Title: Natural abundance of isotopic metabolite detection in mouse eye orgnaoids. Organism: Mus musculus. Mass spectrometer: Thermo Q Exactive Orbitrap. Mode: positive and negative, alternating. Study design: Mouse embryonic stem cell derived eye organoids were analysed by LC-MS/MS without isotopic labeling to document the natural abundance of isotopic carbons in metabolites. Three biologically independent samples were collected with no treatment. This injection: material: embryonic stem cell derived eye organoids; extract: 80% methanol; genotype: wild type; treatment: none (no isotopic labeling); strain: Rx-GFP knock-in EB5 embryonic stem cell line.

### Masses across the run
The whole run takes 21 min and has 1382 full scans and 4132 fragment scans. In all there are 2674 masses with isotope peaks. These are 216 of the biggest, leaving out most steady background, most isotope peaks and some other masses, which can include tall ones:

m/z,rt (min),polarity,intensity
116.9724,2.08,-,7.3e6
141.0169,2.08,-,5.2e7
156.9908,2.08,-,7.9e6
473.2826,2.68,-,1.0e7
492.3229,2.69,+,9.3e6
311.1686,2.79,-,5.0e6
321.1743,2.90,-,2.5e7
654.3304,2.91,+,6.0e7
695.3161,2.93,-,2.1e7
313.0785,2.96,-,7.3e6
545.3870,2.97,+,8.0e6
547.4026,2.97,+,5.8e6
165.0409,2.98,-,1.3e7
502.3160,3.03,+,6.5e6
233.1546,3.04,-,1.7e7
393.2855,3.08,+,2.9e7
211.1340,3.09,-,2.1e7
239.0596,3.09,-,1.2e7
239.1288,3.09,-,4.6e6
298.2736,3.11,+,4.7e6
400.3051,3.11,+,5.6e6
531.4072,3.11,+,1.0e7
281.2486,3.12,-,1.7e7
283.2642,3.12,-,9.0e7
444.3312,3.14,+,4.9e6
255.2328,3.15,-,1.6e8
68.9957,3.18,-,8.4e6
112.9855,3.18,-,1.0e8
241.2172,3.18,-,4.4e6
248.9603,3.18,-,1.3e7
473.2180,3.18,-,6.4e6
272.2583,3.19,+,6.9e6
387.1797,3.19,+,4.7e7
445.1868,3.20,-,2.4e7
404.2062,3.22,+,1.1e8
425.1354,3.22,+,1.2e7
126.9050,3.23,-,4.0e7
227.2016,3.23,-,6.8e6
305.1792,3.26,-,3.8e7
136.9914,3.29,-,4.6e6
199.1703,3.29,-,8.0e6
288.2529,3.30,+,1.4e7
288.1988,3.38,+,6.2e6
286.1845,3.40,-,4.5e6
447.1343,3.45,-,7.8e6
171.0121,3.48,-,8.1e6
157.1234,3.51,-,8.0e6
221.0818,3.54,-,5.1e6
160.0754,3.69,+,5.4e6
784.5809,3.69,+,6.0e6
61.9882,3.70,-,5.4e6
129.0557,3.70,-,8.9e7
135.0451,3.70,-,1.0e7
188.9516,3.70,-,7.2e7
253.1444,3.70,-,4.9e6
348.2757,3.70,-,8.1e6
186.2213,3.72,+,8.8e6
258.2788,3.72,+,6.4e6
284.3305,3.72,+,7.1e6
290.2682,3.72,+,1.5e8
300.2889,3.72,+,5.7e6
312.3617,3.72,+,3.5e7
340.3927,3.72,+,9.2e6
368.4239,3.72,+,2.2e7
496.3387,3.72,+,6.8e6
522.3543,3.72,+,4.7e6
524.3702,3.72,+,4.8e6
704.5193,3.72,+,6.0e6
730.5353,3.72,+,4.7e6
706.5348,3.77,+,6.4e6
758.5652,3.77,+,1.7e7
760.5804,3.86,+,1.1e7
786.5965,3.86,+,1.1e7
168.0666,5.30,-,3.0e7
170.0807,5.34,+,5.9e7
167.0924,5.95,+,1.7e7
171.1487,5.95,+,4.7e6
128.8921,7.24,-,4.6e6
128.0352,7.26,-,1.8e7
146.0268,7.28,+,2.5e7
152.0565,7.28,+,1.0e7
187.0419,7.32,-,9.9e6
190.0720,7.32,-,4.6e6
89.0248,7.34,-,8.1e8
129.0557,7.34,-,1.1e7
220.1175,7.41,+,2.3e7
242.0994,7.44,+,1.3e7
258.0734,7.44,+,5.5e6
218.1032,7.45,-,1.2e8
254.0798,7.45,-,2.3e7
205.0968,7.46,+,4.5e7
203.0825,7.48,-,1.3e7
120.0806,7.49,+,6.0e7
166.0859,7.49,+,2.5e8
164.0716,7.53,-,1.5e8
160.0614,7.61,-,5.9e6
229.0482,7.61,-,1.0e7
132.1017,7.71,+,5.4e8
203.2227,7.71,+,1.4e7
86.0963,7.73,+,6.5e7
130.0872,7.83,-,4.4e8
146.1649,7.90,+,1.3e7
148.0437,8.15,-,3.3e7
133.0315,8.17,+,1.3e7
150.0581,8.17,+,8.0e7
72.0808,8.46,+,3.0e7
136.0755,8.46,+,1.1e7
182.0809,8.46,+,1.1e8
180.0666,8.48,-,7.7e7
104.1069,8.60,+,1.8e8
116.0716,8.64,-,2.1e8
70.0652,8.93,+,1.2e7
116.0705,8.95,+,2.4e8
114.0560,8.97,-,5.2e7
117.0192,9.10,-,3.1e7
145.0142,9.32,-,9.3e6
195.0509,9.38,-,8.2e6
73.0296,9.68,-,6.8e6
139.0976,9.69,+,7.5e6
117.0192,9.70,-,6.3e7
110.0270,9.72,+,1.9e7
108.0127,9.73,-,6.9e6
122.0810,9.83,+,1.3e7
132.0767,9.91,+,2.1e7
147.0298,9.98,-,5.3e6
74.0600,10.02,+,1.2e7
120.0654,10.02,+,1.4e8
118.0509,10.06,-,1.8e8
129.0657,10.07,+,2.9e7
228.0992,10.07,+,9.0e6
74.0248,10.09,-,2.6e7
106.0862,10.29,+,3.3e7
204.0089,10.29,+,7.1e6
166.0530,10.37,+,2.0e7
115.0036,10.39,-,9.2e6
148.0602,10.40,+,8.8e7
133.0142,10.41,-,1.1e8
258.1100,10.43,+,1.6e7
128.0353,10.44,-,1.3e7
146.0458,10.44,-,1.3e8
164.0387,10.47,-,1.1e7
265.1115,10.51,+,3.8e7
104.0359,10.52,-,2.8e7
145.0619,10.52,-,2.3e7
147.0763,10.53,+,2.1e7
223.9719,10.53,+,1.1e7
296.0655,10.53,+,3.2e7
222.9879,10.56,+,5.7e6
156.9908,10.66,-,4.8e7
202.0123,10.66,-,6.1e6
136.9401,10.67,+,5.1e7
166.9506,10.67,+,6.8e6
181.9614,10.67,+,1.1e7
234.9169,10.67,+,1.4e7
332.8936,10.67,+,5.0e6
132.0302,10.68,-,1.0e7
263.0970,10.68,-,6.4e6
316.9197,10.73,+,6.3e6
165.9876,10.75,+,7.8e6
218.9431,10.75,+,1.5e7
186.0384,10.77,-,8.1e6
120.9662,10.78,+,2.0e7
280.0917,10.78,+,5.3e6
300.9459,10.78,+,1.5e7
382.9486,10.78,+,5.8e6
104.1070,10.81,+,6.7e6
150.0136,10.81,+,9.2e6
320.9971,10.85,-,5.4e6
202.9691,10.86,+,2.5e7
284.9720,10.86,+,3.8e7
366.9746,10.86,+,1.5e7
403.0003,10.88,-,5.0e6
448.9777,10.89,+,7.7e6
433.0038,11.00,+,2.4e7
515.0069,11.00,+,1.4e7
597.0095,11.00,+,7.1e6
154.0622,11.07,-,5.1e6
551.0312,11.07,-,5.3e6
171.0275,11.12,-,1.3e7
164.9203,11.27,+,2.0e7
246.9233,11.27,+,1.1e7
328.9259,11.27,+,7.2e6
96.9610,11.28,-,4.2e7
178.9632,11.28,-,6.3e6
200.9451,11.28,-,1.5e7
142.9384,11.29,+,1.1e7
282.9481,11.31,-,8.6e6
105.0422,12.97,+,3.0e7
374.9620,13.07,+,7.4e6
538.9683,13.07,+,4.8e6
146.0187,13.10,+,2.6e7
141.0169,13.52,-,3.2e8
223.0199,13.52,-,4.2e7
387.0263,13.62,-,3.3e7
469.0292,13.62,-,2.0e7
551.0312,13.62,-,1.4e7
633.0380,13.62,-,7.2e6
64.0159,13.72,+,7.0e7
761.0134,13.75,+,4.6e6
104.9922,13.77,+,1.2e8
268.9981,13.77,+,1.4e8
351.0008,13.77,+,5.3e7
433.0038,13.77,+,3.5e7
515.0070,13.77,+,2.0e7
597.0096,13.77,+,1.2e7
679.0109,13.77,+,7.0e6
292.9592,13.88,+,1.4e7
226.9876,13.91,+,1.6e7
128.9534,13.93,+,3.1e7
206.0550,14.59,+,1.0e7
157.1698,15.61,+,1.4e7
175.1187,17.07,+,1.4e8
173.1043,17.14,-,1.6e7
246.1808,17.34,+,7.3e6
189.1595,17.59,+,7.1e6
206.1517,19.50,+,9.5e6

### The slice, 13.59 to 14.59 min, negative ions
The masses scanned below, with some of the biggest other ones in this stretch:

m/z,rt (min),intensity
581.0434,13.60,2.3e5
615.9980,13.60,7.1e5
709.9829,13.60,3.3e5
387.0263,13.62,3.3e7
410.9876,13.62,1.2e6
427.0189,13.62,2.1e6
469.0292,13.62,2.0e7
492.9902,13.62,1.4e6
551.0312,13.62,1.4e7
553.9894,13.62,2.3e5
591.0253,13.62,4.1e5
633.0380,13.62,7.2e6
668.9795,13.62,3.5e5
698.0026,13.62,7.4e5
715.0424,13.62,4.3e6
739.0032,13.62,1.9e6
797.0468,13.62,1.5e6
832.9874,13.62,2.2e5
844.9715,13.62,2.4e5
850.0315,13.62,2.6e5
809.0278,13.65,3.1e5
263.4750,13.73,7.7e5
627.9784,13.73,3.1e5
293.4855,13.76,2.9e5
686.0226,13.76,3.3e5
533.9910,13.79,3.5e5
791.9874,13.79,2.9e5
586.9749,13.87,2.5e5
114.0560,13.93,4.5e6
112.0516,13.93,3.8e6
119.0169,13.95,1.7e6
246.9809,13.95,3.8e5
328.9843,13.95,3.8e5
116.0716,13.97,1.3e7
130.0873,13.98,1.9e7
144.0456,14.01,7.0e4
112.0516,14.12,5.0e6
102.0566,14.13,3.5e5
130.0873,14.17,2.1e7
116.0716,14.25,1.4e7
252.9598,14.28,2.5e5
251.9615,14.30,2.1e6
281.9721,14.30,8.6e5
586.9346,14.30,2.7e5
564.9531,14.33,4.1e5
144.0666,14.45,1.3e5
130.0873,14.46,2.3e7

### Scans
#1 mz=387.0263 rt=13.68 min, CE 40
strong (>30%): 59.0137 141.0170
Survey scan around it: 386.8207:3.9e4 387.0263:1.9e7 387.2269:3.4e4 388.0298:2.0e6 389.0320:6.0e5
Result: Probably not a sample metabolite as such: salt cluster ion, C10H15O10Na4-.

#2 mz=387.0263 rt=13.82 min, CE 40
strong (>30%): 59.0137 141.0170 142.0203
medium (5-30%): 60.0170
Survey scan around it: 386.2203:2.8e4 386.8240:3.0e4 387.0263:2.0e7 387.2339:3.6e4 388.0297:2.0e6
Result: Probably not a sample metabolite as such: salt cluster ion, C10H15O10Na4-.

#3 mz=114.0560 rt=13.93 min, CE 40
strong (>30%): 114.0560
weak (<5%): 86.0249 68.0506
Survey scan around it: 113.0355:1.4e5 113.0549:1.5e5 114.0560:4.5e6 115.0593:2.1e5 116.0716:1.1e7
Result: Precursor loses C2H4 to 86.0249, CH2O2 to 68.0506. Fragment formulas: 86.0249 C3H4NO2-, 68.0506 C4H6N-. The ion is C5H8NO2-.

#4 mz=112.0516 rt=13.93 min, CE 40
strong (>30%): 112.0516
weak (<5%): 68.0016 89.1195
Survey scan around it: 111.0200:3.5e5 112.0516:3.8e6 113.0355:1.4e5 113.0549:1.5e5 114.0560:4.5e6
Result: Ion C4H6N3O-, likely [M-H]- of C4H7N3O; structure open. This scan alone may not settle the call.

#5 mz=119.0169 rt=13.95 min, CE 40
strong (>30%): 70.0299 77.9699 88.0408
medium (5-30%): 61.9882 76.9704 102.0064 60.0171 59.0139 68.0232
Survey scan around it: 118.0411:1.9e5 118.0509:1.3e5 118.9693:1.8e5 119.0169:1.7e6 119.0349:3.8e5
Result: Precursor loses C3H6 to 76.9704. Best ion formula, uncertain: C4H7O2S-. The call may need more than this one scan. Some main peaks are unassigned, so the spectrum may be mixed.

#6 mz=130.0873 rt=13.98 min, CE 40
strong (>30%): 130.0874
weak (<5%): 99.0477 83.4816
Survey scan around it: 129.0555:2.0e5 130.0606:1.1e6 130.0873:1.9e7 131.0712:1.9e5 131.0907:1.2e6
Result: Best ion formula, uncertain: C6H12NO2-. This scan alone may not settle the call.

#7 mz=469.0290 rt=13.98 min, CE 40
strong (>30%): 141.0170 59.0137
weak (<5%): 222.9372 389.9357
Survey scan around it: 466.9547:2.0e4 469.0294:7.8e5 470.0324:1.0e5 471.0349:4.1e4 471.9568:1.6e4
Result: Probably not a sample metabolite as such: salt cluster ion, C12H18O12Na5-.

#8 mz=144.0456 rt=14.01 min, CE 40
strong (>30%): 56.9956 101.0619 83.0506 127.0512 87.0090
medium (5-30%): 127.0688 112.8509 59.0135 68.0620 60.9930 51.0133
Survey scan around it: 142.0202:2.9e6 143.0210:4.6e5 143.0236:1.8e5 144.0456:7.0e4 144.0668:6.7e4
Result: No confident formula. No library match. The spectrum may be mixed.

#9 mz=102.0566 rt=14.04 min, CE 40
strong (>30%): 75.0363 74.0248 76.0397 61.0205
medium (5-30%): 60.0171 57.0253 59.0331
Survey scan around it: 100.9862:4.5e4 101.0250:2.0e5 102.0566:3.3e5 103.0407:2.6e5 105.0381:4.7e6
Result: Precursor loses C2H4 to 74.0248. Fragments with one fitting formula: 74.0248 C2H4NO2-. Possible markers: 74.0248 (glycinate). No confident formula. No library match.

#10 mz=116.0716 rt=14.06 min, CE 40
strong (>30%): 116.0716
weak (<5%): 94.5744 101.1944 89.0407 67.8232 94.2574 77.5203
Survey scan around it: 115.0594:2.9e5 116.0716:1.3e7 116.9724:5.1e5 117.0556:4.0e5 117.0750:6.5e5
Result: The ion is C5H10NO2-. This scan alone may not settle the call.

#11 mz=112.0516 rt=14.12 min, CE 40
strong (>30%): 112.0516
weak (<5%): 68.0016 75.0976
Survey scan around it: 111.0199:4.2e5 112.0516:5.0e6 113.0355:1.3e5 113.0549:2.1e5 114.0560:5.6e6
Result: Ion C4H6N3O-, likely [M-H]- of C4H7N3O; structure open.

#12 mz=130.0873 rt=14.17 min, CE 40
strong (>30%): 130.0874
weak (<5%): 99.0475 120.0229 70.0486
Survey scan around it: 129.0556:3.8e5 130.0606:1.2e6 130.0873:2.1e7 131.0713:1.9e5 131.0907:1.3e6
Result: The ion is C6H12NO2-.

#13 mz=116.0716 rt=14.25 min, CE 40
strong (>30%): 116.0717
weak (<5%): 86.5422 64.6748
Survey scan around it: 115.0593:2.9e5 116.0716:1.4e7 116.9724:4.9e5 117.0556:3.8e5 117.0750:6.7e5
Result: Best ion formula, uncertain: C5H10NO2-. This scan alone may not settle the call.

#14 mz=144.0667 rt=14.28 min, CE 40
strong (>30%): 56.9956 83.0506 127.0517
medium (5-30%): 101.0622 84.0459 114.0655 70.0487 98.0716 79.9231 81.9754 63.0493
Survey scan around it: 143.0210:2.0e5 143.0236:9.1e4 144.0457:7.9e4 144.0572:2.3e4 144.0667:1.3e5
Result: Fragments: 84.0459 C4H6NO-, 83.0506 C5H7O-. Best ion formula, uncertain: C6H10NO3-. Some main peaks are unassigned, so the spectrum may be mixed. The spectrum may be mixed.

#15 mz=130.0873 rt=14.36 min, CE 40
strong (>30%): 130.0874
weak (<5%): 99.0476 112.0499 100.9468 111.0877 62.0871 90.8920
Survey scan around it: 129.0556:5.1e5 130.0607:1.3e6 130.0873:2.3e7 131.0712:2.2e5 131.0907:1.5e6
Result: Best ion formula, uncertain: C6H12NO2-.

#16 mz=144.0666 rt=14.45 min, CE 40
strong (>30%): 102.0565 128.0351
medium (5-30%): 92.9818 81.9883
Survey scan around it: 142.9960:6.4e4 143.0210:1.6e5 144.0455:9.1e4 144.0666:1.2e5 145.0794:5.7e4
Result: Ion C6H10NO3-, likely [M-H]- of C6H11NO3; structure open.
Structure candidates for C6H11NO3 [M-H]-, most likely first: 4-acetamidobutanoate, CC(=O)NCCCC(=O)O: 0.37; 2-acetamidobutanoic acid, CCC(NC(C)=O)C(=O)O: 0.20; N-acetyl-2-methylalanine, CC(=O)NC(C)(C)C(=O)O: 0.05; other: 0.38

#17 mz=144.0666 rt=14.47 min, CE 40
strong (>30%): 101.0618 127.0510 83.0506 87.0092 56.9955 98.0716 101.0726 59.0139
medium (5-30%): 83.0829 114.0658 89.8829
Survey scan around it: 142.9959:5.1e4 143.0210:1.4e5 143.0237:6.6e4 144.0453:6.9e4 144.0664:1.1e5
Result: Precursor loses HNCO to 101.0618. The ion is C6H10NO3-. Some main peaks are unassigned, so the spectrum may be mixed. The spectrum may be mixed.

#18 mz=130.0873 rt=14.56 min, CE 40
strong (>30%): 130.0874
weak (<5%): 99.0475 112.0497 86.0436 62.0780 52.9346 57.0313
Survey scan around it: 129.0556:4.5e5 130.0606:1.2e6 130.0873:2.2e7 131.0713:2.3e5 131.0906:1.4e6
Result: Best ion formula, uncertain: C6H12NO2-.

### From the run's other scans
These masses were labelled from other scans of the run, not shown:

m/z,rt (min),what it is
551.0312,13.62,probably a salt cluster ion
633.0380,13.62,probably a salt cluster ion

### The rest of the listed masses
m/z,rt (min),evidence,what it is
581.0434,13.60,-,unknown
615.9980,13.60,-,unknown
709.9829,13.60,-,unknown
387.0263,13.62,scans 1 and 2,probably a salt cluster ion
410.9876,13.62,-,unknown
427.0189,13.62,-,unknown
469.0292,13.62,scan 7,probably a salt cluster ion
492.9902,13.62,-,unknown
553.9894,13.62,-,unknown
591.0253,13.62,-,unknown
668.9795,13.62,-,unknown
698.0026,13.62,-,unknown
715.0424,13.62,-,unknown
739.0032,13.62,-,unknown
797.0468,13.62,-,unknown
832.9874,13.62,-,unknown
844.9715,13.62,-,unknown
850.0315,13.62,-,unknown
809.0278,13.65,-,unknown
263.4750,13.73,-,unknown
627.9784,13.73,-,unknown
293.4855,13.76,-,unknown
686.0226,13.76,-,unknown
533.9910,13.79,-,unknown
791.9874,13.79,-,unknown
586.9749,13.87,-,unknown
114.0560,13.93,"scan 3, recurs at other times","C5H8NO2- (perhaps background, or a peak's tail)"
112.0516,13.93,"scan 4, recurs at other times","probably C4H7N3O [M-H]- (perhaps background, or a peak's tail)"
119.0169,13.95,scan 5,tentatively C4H7O2S- (the spectrum may be mixed)
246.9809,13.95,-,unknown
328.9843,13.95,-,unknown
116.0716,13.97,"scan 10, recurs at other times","probably C5H10NO2- (perhaps background, or a peak's tail)"
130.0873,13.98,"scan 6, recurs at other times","tentatively C6H12NO2- (perhaps background, or a peak's tail)"
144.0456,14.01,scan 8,unknown
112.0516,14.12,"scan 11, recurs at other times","probably C4H7N3O [M-H]- (perhaps background, or a peak's tail)"
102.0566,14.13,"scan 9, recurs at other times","unknown (perhaps background, or a peak's tail)"
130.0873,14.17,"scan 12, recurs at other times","probably C6H12NO2- (perhaps background, or a peak's tail)"
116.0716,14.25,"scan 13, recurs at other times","tentatively C5H10NO2- (perhaps background, or a peak's tail)"
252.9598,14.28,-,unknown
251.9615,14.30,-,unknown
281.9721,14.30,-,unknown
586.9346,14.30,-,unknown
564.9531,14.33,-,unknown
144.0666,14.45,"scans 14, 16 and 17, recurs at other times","probably C6H11NO3 [M-H]- (perhaps background, or a peak's tail)"
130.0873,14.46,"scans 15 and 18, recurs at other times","tentatively C6H12NO2- (perhaps background, or a peak's tail)"